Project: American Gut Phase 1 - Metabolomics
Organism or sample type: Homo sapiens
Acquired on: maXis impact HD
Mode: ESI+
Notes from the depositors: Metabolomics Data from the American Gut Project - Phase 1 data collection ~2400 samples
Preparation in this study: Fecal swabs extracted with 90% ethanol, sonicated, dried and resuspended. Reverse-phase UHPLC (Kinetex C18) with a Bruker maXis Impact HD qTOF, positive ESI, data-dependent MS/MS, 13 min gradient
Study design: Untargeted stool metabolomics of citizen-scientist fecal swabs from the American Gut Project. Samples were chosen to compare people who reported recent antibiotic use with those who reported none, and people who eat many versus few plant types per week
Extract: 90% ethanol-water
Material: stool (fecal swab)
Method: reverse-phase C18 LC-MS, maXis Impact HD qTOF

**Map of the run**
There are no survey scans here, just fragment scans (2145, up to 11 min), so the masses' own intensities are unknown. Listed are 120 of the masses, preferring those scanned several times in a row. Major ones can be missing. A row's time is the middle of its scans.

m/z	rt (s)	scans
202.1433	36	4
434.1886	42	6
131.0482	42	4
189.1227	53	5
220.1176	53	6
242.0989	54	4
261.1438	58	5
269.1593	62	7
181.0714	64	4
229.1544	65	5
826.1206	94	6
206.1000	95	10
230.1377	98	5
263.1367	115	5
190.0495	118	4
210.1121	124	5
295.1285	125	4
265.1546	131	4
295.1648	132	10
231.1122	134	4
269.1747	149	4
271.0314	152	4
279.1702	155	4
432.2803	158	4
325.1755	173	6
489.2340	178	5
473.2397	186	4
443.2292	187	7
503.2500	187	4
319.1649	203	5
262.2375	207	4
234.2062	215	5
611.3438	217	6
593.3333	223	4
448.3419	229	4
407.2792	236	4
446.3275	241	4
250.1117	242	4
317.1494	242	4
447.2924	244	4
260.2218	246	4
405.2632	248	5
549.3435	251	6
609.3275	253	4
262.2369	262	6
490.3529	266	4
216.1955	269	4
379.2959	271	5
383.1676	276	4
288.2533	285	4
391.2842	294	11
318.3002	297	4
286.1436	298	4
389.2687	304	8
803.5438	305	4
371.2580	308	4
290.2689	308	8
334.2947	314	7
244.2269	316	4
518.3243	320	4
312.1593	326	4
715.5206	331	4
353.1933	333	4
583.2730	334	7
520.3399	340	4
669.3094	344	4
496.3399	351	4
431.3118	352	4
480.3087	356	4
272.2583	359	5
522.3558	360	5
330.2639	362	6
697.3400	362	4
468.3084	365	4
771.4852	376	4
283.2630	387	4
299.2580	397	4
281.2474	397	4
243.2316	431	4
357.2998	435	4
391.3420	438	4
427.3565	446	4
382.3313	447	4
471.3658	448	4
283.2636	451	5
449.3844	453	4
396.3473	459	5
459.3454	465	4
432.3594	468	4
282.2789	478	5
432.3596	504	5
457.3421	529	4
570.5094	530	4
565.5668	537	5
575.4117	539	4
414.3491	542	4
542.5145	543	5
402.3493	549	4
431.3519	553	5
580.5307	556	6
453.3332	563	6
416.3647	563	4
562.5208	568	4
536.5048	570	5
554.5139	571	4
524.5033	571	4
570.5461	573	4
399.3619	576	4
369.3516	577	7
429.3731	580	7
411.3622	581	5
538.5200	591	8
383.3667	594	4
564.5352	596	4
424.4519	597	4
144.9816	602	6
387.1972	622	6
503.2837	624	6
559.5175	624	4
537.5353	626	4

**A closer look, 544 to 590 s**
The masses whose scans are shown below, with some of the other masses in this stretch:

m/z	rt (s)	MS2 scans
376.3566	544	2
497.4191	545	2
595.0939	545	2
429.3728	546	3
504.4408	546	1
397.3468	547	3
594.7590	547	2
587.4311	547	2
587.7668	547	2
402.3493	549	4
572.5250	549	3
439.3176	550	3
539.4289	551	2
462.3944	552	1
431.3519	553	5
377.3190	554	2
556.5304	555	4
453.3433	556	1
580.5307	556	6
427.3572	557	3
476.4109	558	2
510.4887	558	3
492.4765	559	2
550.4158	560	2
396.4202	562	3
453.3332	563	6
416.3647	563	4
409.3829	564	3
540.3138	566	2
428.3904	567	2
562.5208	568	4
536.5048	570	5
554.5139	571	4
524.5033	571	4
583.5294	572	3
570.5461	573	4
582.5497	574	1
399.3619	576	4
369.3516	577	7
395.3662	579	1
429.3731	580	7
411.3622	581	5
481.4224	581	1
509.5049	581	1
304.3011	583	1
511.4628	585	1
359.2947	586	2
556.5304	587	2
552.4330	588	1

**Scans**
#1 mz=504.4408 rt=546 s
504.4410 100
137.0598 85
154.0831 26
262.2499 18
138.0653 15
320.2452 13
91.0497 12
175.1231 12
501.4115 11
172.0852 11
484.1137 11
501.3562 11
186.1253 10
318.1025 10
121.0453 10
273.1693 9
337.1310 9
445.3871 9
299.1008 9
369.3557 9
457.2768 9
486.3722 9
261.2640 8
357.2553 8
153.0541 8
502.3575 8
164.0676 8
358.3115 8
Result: Composition C32H58NO3+; not identified further.

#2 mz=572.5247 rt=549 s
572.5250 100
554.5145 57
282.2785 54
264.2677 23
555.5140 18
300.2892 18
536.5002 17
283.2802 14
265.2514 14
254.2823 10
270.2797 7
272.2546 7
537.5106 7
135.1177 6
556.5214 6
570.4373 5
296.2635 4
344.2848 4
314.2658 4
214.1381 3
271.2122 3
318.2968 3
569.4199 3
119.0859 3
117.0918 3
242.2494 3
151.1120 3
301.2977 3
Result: C34H70NO5+; most likely C34H69NO5 as [M+H]+. No structure assigned. Estimated probability 0.96.
Assigned peaks:
  119.0859 C9H11+
  151.1120 C10H15O+
  254.2823 C17H36N+
  264.2677 C18H34N+
  265.2514 C18H33O+
  282.2785 C18H36NO+
  300.2892 C18H38NO2+
  536.5002 C34H66NO3+
  554.5145 C34H68NO4+
  572.5250 C34H70NO5+ precursor

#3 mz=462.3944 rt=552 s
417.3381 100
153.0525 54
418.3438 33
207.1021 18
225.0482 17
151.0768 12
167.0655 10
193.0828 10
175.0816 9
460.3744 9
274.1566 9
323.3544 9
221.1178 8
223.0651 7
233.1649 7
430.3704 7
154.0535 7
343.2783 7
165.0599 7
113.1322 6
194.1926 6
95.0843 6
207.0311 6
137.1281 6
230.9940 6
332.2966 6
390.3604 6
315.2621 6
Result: Tentative composition C29H52NO3+.

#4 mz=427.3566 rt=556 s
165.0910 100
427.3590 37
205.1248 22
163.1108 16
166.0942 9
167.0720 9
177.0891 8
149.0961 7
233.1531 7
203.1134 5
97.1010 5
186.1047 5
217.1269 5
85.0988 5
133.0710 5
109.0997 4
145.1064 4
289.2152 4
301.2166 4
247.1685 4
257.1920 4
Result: C29H47O2+; most likely C29H46O2 as [M+H]+. No structure assigned. Estimated probability 0.94. Likely class: Prenol lipids.
Assigned peaks:
  97.1010 C7H13+
  149.0961 C10H13O+
  163.1108 C11H15O+
  165.0910 C10H13O2+
  233.1531 C15H21O2+
  247.1685 C16H23O2+
  289.2152 C19H29O2+
  427.3590 C29H47O2+ precursor

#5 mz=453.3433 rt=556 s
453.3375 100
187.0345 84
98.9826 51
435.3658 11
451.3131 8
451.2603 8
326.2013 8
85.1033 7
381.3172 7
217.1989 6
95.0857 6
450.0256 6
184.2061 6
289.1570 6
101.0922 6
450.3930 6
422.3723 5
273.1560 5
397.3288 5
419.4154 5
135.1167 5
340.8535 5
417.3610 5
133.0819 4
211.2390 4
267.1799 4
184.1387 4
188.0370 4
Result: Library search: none. Formula: undetermined. Low-mass fragments fit 135.1167 C10H15+, 95.0857 C7H11+.

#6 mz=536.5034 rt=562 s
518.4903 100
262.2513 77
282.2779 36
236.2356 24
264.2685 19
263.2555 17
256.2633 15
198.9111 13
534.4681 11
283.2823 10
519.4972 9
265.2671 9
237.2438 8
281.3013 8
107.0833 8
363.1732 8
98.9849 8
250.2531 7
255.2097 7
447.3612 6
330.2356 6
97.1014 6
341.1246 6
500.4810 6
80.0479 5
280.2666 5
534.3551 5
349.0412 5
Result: Composition C34H66NO3+; not identified further. Estimated probability 1.00. Likely class: Sphingolipids.
Assigned peaks:
  97.1014 C7H13+
  236.2356 C16H30N+
  250.2531 C17H32N+
  255.2097 C19H27+
  256.2633 C16H34NO+
  262.2513 C18H32N+
  264.2685 C18H34N+
  282.2779 C18H36NO+
  500.4810 C34H62NO+
  518.4903 C34H64NO2+

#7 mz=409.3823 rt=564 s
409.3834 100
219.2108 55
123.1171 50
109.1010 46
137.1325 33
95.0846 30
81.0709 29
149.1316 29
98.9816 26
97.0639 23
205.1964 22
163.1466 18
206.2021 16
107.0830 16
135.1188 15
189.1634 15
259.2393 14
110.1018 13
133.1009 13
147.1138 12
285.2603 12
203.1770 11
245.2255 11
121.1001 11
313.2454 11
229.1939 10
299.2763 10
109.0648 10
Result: Composition C30H49+; not identified further. Estimated probability 0.97.
Assigned peaks:
  95.0846 C7H11+
  109.1010 C8H13+
  121.1001 C9H13+
  123.1171 C9H15+
  133.1009 C10H13+
  137.1325 C10H17+
  149.1316 C11H17+
  163.1466 C12H19+
  189.1634 C14H21+
  219.2108 C16H27+
  229.1939 C17H25+
  245.2255 C18H29+
  409.3834 C30H49+ precursor

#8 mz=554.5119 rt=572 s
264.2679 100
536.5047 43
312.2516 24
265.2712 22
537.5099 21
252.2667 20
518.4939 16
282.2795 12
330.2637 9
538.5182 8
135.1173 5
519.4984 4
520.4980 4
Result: C34H68NO4+; most likely C34H67NO4 as [M+H]+. No structure assigned. Estimated probability 0.98. Likely class: Sphingolipids.
Assigned peaks:
  135.1173 C10H15+
  252.2667 C17H34N+
  264.2679 C18H34N+
  312.2516 C18H34NO3+
  330.2637 C18H36NO4+

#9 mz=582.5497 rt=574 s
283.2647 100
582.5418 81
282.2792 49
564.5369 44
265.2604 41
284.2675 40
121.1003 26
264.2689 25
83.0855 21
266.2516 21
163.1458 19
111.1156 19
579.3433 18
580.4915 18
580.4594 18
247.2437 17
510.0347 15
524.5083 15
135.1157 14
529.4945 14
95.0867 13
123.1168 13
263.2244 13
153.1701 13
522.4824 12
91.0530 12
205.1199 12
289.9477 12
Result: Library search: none. Formula: undetermined. Neutral losses: H2O to 564.5369. Low-mass fragments fit 135.1157 C10H15+, 123.1168 C9H15+, 121.1003 C9H13+, 83.0855 C6H11+.

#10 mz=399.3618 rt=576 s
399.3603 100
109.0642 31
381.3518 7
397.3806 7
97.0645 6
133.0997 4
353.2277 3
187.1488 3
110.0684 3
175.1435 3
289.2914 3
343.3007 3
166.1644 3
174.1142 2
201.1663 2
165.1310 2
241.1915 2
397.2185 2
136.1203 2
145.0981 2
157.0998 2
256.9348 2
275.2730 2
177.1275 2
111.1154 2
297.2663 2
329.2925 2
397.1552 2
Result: Tentative composition C28H47O+. Estimated probability 0.80.
Assigned peaks:
  97.0645 C6H9O+
  109.0642 C7H9O+
  157.0998 C12H13+
  177.1275 C12H17O+
  275.2730 C20H35+
  381.3518 C28H45+
  399.3603 C28H47O+ precursor
Ranked candidates for C28H46O [M+H]+:
  CCC(C)CCCC(C)C1CCC2C3CCC4=CC(=O)CCC4(C)C3CCC12C 19%
  CC(C)CCCC(C)C1CCC2C3C(C)CC4=CC(=O)CCC4(C)C3CCC12C 14%
  Dihydrotachysterol, CC1CCC(O)CC1=CC=C1CCCC2(C)C1CCC2C(C)C=CC(C)C(C)C 6%
  campest-4-en-3-one, CC(C)C(C)CCC(C)C1CCC2C3CCC4=CC(=O)CCC4(C)C3CCC12C 4%
  CCC(CCCC(C)C)C1CCC2C3CCC4=CC(=O)CCC4(C)C3CCC12C 4%
  not listed 53%

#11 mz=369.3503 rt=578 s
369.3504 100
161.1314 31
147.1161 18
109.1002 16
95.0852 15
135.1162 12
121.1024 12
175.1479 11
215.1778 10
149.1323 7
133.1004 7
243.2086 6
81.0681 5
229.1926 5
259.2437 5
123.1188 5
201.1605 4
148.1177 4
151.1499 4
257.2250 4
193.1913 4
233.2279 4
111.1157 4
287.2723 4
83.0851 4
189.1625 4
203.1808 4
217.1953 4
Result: Composition C27H45+; not identified further. Estimated probability 1.00. Likely class: Steroids and steroid derivatives.
Assigned peaks:
  83.0851 C6H11+
  95.0852 C7H11+
  109.1002 C8H13+
  111.1157 C8H15+
  133.1004 C10H13+
  135.1162 C10H15+
  147.1161 C11H15+
  149.1323 C11H17+
  161.1314 C12H17+
  175.1479 C13H19+
  189.1625 C14H21+
  215.1778 C16H23+
  217.1953 C16H25+
  257.2250 C19H29+
  287.2723 C21H35+
  369.3504 C27H45+ precursor

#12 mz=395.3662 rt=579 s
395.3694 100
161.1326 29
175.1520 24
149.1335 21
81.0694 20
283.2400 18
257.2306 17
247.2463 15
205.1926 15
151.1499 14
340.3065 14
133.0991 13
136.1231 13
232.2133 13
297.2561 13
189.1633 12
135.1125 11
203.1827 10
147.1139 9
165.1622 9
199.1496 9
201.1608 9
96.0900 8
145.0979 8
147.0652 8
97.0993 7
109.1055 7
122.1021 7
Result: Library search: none. Formula: undetermined. Low-mass fragments fit 161.1326 C12H17+, 135.1125 C5H15N2O2+, 81.0694 C6H9+.

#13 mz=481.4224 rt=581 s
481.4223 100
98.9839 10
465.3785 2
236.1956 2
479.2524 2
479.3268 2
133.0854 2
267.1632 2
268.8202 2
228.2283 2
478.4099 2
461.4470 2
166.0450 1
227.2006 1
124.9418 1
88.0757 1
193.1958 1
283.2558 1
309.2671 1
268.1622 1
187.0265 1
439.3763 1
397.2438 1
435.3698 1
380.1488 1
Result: Tentative composition C28H58NaO4+. This ion alone may not settle the call.

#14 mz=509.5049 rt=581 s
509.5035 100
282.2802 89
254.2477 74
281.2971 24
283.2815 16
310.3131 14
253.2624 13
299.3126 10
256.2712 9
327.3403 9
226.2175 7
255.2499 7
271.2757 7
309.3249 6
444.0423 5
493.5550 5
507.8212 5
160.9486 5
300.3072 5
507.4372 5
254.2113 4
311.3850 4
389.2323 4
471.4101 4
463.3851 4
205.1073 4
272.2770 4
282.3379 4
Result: Tentative composition C32H65N2O2+. This scan alone may not settle the call.

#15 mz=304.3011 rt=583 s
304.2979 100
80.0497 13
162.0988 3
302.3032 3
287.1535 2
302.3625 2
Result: Composition C21H38N+; not identified further. This scan alone may not settle the call. Estimated probability 0.93.
Assigned peaks:
  80.0497 C5H6N+
  304.2979 C21H38N+ precursor

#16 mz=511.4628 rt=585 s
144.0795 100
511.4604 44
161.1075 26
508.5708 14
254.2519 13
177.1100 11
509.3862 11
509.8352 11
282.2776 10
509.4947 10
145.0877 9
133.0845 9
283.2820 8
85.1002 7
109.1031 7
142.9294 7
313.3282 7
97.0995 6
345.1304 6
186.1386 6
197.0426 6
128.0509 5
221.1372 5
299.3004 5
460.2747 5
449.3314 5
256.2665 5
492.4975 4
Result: [M+H]+ of C34H58N2O; probably tryptamine-C24:0, CCCCCCCCCCCCCCCCCCCCCCCC(=O)NCCc1c[nH]c2ccccc12 or a near isomer. Estimated probability 0.82. Likely class: Indoles and derivatives.
Assigned peaks:
  85.1002 C6H13+
  144.0795 C10H10N+
  161.1075 C10H13N2+
  282.2776 C18H36NO+
  511.4604 C34H59N2O+ precursor

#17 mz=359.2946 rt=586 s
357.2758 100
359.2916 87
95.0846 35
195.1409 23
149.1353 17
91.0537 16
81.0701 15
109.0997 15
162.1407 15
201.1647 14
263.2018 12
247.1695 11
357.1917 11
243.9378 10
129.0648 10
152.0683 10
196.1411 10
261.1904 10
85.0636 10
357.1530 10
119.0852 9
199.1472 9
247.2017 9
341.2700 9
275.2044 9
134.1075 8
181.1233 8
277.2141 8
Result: Tentative composition C24H39O2+.

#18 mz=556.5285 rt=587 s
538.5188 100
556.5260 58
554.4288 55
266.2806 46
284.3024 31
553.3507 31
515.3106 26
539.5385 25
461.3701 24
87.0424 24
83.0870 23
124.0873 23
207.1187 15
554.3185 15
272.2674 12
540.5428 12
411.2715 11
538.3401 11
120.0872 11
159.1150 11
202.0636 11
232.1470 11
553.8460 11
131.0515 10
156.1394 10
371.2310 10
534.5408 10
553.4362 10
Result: Tentative composition C34H70NO4+. Some main peaks are unassigned, so the spectrum may be mixed.

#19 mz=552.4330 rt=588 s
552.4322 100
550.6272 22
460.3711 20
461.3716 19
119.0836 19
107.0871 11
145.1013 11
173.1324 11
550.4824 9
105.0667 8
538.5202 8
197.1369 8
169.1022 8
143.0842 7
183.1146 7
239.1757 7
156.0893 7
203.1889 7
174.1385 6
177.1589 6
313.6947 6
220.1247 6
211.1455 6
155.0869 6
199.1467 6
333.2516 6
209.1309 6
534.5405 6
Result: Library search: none. Formula: undetermined. Low-mass fragments fit 173.1324 C13H17+, 145.1013 C11H13+.

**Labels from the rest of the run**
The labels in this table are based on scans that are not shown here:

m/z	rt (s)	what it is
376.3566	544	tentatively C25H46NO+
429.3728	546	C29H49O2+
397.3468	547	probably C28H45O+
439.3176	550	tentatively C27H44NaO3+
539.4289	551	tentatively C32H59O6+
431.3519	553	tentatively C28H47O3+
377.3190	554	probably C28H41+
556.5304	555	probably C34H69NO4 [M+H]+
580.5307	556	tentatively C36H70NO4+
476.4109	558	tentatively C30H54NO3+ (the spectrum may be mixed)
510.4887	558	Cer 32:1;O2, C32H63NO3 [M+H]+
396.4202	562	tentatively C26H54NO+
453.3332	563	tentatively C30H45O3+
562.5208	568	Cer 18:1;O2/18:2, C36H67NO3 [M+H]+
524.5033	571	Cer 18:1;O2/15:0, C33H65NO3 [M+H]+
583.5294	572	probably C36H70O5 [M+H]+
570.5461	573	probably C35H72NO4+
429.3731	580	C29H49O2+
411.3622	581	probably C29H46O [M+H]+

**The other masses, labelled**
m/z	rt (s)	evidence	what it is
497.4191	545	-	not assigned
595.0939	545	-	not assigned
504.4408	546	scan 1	probably C32H58NO3+
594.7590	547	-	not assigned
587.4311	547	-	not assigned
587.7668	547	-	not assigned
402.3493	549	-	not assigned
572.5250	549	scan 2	probably C34H69NO5 [M+H]+
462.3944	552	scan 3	tentatively C29H52NO3+
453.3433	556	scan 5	not assigned
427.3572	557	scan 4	probably C29H46O2 [M+H]+
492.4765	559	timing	probably [M+H-H2O]+ of the molecule that gives 510.4887 (Cer 32:1;O2)
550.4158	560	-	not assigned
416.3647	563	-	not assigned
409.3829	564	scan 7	C30H49+
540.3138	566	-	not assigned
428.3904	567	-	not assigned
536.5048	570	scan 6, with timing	probably [M+H-H2O]+ of the molecule that gives 554.5139 (C34H67NO4)
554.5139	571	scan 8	probably C34H67NO4 [M+H]+
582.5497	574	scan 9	not assigned
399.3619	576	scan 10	tentatively C28H47O+
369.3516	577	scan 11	C27H45+
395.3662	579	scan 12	not assigned
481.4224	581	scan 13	tentatively C28H58NaO4+
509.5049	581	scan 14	tentatively C32H65N2O2+
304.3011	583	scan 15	probably C21H38N+
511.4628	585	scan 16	likely tryptamine-C24:0 or an isomer, C34H58N2O [M+H]+
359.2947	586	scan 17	tentatively C24H39O2+
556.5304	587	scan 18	tentatively C34H70NO4+ (the spectrum may be mixed)
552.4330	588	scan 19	not assigned

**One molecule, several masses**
- At 558 s, 2 masses probably come from one molecule, Cer 32:1;O2 (C32H63NO3): 510.4887 [M+H]+ and 492.4765 [M+H-H2O]+.
- At 571 s, 2 masses probably come from one molecule, C34H67NO4: 554.5139 [M+H]+ and 536.5048 [M+H-H2O]+.